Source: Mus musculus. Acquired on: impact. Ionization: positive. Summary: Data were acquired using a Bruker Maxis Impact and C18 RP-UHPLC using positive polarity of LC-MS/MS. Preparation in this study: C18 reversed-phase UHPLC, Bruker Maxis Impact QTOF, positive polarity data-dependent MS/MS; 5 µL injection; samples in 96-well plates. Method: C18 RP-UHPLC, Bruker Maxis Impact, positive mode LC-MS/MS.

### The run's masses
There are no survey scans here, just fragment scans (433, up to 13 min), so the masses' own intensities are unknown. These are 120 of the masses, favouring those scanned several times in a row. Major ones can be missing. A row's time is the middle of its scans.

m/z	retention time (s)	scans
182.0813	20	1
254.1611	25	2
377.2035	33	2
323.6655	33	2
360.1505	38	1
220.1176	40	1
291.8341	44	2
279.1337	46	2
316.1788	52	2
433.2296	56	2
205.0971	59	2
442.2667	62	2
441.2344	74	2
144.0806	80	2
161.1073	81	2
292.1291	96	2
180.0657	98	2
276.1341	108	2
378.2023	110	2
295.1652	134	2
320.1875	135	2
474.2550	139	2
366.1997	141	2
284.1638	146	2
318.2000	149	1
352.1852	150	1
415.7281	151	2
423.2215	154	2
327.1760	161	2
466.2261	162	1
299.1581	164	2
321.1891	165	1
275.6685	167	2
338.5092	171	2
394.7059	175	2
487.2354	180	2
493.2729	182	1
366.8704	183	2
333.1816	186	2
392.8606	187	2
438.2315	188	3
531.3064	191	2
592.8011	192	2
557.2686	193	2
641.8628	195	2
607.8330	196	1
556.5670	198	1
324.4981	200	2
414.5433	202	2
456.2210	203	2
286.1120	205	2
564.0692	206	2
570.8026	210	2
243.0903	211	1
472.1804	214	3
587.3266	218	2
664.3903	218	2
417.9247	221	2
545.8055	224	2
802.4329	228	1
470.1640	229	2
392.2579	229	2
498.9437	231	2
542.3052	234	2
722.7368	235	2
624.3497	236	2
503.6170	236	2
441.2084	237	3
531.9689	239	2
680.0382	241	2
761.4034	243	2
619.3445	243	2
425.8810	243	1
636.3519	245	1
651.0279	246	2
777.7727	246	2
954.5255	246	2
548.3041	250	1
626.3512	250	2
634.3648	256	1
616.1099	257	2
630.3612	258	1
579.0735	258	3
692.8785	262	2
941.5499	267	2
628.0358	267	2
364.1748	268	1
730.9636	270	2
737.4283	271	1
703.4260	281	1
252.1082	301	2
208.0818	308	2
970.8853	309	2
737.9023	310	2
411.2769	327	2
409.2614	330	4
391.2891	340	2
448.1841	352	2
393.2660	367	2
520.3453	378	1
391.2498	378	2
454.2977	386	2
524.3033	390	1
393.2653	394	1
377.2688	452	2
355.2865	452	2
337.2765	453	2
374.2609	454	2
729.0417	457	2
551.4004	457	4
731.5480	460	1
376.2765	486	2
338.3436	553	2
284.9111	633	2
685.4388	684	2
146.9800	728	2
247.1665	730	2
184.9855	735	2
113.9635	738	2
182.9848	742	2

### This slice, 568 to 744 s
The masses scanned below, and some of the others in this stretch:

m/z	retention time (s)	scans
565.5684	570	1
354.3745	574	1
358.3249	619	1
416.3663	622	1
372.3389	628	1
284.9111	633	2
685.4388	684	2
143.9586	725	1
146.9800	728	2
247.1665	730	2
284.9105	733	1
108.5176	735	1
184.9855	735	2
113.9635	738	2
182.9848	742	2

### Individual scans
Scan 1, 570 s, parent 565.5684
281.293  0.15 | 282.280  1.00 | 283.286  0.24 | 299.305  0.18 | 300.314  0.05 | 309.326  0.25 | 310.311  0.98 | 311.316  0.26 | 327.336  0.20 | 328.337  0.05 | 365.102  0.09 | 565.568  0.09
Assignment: [M+H]+ of C36H72N2O2; probably N-[2-(hexadecanoylamino)ethyl]octadecanamide, CCCCCCCCCCCCCCCCCC(=O)NCCNC(=O)CCCCCCCCCCCCCCC or a near isomer. Confidence 0.73.
Peak formulas, by exact mass:
281.293 C18H37N2+
282.280 C18H36NO+
299.305 C18H39N2O+
309.326 C20H41N2+
310.311 C20H40NO+
327.336 C20H43N2O+
565.568 C36H73N2O2+ (precursor)

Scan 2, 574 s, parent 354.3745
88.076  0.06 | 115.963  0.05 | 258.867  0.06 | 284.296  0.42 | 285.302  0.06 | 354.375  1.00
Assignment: C23H48NO+; most likely C23H47NO as [M+H]+. No structure assigned. Confidence 0.80.
Chance of each structure for C23H47NO [M+H]+:
amylamine-C18:0, CCCCCCCCCCCCCCCCCC(=O)NCCCCC: 0.24
N-(3-methylbutyl)octadecanamide, CCCCCCCCCCCCCCCCCC(=O)NCCC(C)C: 0.05
N-pentan-3-yloctadecanamide, CCCCCCCCCCCCCCCCCC(=O)NC(CC)CC: 0.04
none of these: 0.67
Peak formulas, by exact mass:
88.076 C4H10NO+
284.296 C18H38NO+ (loss of C5H10)
354.375 C23H48NO+ (precursor)

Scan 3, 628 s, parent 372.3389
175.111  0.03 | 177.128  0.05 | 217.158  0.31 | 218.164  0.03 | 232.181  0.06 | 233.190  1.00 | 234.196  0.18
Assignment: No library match. Formula candidates: C24H42N3+, score 0.49.

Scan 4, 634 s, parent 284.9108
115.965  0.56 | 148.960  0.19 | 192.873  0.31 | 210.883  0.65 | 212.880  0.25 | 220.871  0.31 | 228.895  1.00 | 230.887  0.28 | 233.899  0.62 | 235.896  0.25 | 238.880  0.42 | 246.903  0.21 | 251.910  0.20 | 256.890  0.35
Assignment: Likely inorganic or metal-containing ion. Confidence 0.80.

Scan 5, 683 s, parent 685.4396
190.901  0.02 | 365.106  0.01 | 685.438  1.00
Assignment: The ion is C42H63NaO4P+. Another ion of the same compound would help confirm this.

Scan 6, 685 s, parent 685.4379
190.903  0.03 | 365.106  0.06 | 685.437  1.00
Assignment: Likely Tris(2,4-di-tert-butylphenyl)phosphate, CC(C)(C)c1ccc(OP(=O)(Oc2ccc(C(C)(C)C)cc2C(C)(C)C)Oc2ccc(C(C)(C)C)cc2C(C)(C)C)c(C(C)(C)C)c1 (C42H63O4P, [M+Na]+). Another ion of the same compound would help confirm this. Confidence 0.78.

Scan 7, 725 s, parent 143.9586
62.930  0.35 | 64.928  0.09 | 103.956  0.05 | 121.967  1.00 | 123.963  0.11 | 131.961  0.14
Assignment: Likely inorganic or metal-containing ion. Confidence 0.80.

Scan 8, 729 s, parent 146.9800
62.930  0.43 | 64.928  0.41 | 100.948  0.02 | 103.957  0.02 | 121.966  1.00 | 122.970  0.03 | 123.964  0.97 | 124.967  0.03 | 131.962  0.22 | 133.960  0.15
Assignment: Likely inorganic or metal-containing ion. Confidence 0.80.

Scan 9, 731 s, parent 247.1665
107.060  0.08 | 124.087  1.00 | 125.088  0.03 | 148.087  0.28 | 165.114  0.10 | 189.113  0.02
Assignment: Tentative composition C12H19N6+. Confidence 0.74.
Peak formulas, by exact mass:
107.060 C6H7N2+
124.087 C6H10N3+
148.087 C8H10N3+ (loss of C4H9N3)
165.114 C8H13N4+ (loss of C4H6N2)

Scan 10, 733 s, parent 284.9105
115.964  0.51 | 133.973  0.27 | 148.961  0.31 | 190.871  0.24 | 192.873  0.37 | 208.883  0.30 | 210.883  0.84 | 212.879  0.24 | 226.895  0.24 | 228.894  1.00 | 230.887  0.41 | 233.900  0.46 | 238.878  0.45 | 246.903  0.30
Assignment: Likely inorganic or metal-containing ion. Confidence 0.80.

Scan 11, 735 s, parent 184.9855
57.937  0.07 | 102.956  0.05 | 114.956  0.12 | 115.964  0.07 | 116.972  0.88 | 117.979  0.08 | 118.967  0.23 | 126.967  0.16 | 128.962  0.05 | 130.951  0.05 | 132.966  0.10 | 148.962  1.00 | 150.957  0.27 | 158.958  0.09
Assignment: Likely inorganic or metal-containing ion. Confidence 0.80.

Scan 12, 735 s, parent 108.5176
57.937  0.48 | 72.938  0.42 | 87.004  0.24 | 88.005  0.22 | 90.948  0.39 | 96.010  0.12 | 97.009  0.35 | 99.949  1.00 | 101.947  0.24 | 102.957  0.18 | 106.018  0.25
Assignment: Likely inorganic or metal-containing ion. A better scan would help confirm this. Confidence 0.77.

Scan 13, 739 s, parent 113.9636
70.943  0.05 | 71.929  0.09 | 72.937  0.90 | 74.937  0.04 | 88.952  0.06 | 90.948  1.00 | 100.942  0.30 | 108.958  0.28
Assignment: Likely inorganic or metal-containing ion. Confidence 0.80.

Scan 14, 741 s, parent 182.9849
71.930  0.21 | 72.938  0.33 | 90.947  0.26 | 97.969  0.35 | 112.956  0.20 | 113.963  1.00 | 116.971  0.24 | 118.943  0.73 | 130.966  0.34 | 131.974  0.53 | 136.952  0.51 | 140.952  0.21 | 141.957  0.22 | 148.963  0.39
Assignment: Likely inorganic or metal-containing ion. Confidence 0.80.

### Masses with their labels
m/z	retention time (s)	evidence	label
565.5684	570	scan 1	likely N-[2-(hexadecanoylamino)ethyl]octadecanamide or an isomer, C36H72N2O2 [M+H]+, usually a lab contaminant
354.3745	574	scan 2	probably C23H47NO [M+H]+
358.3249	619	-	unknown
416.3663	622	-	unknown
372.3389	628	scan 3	unknown
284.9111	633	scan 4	probably an inorganic or metal-containing ion
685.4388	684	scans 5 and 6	likely Tris(2,4-di-tert-butylphenyl)phosphate, C42H63O4P [M+Na]+, usually a lab contaminant
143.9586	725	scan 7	probably an inorganic or metal-containing ion
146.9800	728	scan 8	probably an inorganic or metal-containing ion
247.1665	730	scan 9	tentatively C12H19N6+
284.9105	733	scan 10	probably an inorganic or metal-containing ion
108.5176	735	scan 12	probably an inorganic or metal-containing ion
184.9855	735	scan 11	probably an inorganic or metal-containing ion
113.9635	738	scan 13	probably an inorganic or metal-containing ion
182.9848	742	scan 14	probably an inorganic or metal-containing ion